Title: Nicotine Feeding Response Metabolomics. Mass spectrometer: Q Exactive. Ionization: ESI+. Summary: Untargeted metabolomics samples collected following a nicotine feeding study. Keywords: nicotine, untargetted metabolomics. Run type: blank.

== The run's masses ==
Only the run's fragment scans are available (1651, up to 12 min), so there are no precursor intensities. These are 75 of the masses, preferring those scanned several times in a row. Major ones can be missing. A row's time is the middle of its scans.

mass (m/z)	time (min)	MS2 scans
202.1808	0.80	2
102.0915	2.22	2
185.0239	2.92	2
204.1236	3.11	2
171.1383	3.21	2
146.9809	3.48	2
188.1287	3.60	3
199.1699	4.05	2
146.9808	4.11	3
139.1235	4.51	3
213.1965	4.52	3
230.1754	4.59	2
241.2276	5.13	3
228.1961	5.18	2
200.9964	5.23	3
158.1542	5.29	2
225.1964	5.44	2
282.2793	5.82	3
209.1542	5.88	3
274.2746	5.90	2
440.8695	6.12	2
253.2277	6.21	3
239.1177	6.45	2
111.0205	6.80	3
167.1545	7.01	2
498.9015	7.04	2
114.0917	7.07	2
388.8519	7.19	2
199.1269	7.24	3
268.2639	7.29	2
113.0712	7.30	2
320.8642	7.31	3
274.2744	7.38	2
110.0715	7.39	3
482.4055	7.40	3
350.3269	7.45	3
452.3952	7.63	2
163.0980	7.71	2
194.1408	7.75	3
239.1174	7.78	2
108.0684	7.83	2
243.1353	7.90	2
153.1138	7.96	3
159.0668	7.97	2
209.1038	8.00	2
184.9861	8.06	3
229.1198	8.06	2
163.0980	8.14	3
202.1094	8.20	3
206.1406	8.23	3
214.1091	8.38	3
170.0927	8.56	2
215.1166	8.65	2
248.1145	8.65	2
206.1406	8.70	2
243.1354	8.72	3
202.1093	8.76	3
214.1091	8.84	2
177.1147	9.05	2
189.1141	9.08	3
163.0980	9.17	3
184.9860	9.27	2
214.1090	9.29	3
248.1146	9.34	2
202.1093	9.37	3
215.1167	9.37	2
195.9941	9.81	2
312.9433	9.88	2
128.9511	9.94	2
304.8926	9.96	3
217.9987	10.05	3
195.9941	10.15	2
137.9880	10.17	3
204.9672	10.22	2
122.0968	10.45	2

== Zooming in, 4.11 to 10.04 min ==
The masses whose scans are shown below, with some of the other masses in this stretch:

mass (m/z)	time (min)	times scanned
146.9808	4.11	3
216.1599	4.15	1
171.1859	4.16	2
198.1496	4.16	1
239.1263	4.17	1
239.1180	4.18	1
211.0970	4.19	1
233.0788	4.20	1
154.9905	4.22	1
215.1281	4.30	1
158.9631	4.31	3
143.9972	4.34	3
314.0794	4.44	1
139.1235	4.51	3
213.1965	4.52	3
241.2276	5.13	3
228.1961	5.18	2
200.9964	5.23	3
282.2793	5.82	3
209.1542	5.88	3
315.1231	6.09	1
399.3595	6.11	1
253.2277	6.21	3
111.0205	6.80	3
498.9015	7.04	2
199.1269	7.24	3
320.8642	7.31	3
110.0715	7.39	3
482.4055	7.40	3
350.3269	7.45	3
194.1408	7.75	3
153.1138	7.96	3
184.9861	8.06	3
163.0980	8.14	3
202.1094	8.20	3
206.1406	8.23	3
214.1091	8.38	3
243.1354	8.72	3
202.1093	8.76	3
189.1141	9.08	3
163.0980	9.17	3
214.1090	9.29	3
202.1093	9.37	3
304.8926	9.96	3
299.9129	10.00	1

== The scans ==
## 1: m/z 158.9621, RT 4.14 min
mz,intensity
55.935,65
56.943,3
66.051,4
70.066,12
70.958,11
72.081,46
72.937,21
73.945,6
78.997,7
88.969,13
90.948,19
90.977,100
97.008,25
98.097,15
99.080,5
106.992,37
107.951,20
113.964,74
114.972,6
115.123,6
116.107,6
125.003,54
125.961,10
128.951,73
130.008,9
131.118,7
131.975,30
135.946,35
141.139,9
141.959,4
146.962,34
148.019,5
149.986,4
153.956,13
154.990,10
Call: Likely salt cluster ion.

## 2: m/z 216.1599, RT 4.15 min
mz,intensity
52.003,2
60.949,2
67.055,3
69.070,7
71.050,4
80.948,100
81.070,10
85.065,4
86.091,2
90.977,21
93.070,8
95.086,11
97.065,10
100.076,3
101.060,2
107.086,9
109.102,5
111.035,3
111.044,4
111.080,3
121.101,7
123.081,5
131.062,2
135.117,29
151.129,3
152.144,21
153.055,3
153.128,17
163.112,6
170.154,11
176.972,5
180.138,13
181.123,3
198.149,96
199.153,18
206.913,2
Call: The ion is C11H22NO3+.
Peak formulas, by exact mass: 69.070 = C5H9+; 81.070 = C6H9+; 93.070 = C7H9+; 95.086 = C7H11+; 97.065 = C6H9O+; 107.086 = C8H11+; 109.102 = C8H13+; 121.101 = C9H13+; 123.081 = C8H11O+; 135.117 = C10H15+; 152.144 = C10H18N+ (CH2O2 + H2O lost); 153.128 = C10H17O+ (CH5NO2 lost); 163.112 = C11H15O+ (2 H2O + NH3 lost); 170.154 = C10H20NO+ (CH2O2 lost); 180.138 = C11H18NO+ (2 H2O lost); 198.149 = C11H20NO2+ (H2O lost)

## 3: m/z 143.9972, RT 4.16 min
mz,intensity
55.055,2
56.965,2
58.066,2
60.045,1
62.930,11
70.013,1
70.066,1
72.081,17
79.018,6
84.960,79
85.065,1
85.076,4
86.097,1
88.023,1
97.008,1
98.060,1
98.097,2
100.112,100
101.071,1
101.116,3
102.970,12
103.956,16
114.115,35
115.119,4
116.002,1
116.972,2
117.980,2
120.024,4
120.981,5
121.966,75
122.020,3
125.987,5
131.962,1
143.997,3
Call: Fragments with one fitting formula: 79.018 C5H3O+.

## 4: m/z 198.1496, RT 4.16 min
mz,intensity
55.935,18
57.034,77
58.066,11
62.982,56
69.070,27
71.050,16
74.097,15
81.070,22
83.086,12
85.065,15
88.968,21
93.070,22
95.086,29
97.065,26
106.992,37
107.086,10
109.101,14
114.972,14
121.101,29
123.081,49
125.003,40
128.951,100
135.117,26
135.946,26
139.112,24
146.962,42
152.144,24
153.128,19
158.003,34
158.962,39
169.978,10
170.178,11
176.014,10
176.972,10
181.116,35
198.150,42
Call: Ion formula probably C11H20NO2+. A better scan would help confirm this.

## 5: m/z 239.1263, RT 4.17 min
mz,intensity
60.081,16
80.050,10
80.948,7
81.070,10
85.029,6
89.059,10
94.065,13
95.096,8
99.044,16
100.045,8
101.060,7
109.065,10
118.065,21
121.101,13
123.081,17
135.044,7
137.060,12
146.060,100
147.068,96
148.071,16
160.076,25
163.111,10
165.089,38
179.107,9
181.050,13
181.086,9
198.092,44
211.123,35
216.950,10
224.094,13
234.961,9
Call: Fragments with one fitting formula: 137.060 C8H9O2+, 123.081 C8H11O+, 121.101 C9H13+, 118.065 C8H8N+, 109.065 C7H9O+, 101.060 C5H9O2+, 99.044 C5H7O2+, 94.065 C6H8N+, 89.059 C4H9O2+, 85.029 C4H5O2+, 81.070 C6H9+, 80.050 C5H6N+, 60.081 C3H10N+.

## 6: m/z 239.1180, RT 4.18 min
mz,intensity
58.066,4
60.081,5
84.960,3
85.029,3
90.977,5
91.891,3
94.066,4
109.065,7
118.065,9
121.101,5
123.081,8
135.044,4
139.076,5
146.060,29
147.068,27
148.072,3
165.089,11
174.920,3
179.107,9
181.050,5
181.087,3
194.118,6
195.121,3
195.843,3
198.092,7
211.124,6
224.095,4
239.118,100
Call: Ion formula probably C15H15N2O+. A better scan would help confirm this.
Peak formulas, by exact mass: 58.066 = C3H8N+; 94.066 = C6H8N+; 109.065 = C7H9O+; 118.065 = C8H8N+; 123.081 = C8H11O+; 146.060 = C9H8NO+ (C6H7N lost); 147.068 = C9H9NO+•; 198.092 = C13H12NO+ (C2H3N lost); 211.124 = C14H15N2+ (CO lost); 224.095 = C14H12N2O+•; 239.118 = C15H15N2O+ (precursor)

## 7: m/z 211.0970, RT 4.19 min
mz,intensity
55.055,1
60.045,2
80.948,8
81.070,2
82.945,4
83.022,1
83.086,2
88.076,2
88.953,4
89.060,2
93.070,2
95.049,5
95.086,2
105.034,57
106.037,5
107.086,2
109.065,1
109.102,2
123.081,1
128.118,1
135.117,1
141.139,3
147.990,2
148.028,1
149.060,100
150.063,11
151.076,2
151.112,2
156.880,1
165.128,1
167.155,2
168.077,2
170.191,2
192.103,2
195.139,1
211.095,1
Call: Likely 2-(2-Hydroxyethoxy)ethyl benzoate, O=C(OCCOCCO)c1ccccc1 (C11H14O4, [M+H]+). Class: Benzene and substituted derivatives.
Ranked candidates for C11H14O4 [M+H]+: 0.74 2-(2-Hydroxyethoxy)ethyl benzoate, O=C(OCCOCCO)c1ccccc1; 0.26 something else
Peak formulas, by exact mass: 95.049 = C6H7O+; 105.034 = C7H5O+ benzoyl; 149.060 = C9H9O2+ (C2H6O2 lost); 211.095 = C11H15O4+ (precursor)

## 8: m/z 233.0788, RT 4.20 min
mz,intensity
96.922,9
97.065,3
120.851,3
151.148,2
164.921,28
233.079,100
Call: Appears at about the same time as scan 7, and together they fit one molecule, C11H14O4, as [M+H]+ there and [M+Na]+ here. From this scan alone: Likely inorganic or metal-containing ion. A better scan would help confirm this.

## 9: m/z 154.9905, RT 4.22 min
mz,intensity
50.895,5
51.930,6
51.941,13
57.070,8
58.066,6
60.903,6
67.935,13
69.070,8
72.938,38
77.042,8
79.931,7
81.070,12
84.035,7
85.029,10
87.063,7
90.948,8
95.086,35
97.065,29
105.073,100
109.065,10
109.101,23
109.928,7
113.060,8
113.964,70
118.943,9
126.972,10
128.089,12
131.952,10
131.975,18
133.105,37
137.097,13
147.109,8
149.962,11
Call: Probably not a sample metabolite as such: iron adduct ion, FeC4H7N2O+.

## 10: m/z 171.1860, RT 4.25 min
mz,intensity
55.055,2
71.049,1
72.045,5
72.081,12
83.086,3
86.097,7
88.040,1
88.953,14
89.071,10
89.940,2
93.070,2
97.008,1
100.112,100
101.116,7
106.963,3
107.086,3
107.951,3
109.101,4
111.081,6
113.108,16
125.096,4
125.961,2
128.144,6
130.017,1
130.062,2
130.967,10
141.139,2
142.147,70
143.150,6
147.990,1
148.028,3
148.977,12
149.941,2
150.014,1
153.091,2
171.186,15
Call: Ion C10H23N2+, likely [M+H]+ of C10H22N2; structure open.
Ranked candidates for C10H22N2 [M+H]+: 0.15 N,N,N',N'-tetraethylethene-1,2-diamine, CCN(C=CN(CC)CC)CC; 0.85 something else
Peak formulas, by exact mass: 72.081 = C4H10N+ (C6H13N lost); 86.097 = C5H12N+ (C5H11N lost); 100.112 = C6H14N+ (C4H9N lost); 113.108 = C6H13N2+ (C4H10 lost); 128.144 = C8H18N+ (C2H5N lost); 171.186 = C10H23N2+ (precursor)

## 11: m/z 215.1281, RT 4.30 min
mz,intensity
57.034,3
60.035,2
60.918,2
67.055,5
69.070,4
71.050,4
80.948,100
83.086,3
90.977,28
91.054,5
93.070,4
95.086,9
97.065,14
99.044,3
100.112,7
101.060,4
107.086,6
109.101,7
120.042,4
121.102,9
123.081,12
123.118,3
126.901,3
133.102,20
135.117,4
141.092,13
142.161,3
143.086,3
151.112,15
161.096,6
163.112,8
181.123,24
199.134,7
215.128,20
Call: Ion formula probably C11H19O4+. Some main peaks are unassigned, so the spectrum may be mixed.

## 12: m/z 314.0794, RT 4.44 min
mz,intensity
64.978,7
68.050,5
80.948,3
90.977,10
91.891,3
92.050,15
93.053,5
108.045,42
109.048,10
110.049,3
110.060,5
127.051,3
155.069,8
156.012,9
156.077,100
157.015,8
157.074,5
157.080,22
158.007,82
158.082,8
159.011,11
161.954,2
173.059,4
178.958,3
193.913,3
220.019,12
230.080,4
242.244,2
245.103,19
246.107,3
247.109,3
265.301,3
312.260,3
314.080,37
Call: Fragments with one fitting formula: 156.077 C6H10N3O2+, 108.045 C6H6NO+, 92.050 C6H6N+.

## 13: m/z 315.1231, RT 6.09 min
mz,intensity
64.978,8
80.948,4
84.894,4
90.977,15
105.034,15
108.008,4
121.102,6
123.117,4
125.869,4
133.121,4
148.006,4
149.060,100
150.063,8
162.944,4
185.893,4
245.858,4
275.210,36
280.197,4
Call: Likely Diethylene glycol dibenzoate, O=C(OCCOCCOC(=O)c1ccccc1)c1ccccc1 (C18H18O5, [M+H]+).
Ranked candidates for C18H18O5 [M+H]+: 0.84 Diethylene glycol dibenzoate, O=C(OCCOCCOC(=O)c1ccccc1)c1ccccc1; 0.16 something else
Peak formulas, by exact mass: 105.034 = C7H5O+ benzoyl; 121.102 = C9H13+; 149.060 = C9H9O2+

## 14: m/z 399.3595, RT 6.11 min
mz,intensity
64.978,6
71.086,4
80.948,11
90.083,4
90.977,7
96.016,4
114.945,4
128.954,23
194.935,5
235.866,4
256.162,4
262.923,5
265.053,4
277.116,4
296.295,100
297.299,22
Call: [M+H]+ of C23H46N2O3; probably pendecamaine, CCCCCCCCCCCCCCCC(=O)NCCC[N+](C)(C)CC(=O)[O-] or a near isomer. Class: Carboxylic acids and derivatives.
Peak formulas, by exact mass: 296.295 = C19H38NO+

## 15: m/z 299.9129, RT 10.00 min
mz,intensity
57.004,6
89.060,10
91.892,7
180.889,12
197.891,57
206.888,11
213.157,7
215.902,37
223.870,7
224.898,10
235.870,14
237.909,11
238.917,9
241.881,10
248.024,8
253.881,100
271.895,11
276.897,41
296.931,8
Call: Likely inorganic or metal-containing ion.

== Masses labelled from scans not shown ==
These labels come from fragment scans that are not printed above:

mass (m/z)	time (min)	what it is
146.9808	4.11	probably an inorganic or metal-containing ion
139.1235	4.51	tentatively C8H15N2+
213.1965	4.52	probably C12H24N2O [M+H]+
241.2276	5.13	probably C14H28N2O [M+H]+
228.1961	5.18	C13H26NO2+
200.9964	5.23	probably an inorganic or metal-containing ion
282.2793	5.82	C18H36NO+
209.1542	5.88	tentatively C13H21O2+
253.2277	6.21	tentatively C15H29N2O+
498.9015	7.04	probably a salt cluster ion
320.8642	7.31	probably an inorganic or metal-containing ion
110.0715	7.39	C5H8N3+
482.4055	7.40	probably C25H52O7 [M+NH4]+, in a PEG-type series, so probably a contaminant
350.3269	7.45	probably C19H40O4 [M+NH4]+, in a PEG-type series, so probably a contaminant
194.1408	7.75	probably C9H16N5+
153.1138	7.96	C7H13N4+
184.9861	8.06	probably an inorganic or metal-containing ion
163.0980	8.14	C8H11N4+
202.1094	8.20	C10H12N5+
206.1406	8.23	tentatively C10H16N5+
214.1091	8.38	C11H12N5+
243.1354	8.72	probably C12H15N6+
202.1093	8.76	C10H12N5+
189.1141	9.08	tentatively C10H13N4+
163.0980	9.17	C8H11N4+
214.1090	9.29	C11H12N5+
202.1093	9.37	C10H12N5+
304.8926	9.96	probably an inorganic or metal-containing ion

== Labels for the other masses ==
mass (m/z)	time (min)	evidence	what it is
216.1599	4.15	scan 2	C11H22NO3+
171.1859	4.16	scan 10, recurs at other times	probably C10H22N2 [M+H]+ (perhaps background, or a peak's tail)
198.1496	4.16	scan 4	tentatively C11H20NO2+
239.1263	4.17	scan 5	no label
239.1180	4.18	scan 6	tentatively C15H15N2O+
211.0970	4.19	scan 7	likely 2-(2-Hydroxyethoxy)ethyl benzoate, C11H14O4 [M+H]+, usually a lab contaminant
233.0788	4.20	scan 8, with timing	probably [M+Na]+ of the molecule that gives 211.0970 (likely 2-(2-Hydroxyethoxy)ethyl benzoate), usually a lab contaminant
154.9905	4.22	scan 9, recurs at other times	probably an iron adduct ion (perhaps background, or a peak's tail)
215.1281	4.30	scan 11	tentatively C11H19O4+ (the spectrum may be mixed)
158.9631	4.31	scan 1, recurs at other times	probably a salt cluster ion (perhaps background, or a peak's tail)
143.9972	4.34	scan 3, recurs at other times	no label (perhaps background, or a peak's tail)
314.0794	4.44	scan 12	no label
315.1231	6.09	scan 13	likely Diethylene glycol dibenzoate, C18H18O5 [M+H]+, usually a lab contaminant
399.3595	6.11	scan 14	likely pendecamaine or an isomer, C23H46N2O3 [M+H]+, usually a lab contaminant
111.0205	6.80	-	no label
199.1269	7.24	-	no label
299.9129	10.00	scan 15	probably an inorganic or metal-containing ion

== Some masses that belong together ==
- At 4.19 min, 2 masses probably come from one molecule, likely 2-(2-Hydroxyethoxy)ethyl benzoate (C11H14O4), usually a lab contaminant: 211.0970 [M+H]+ and 233.0788 [M+Na]+.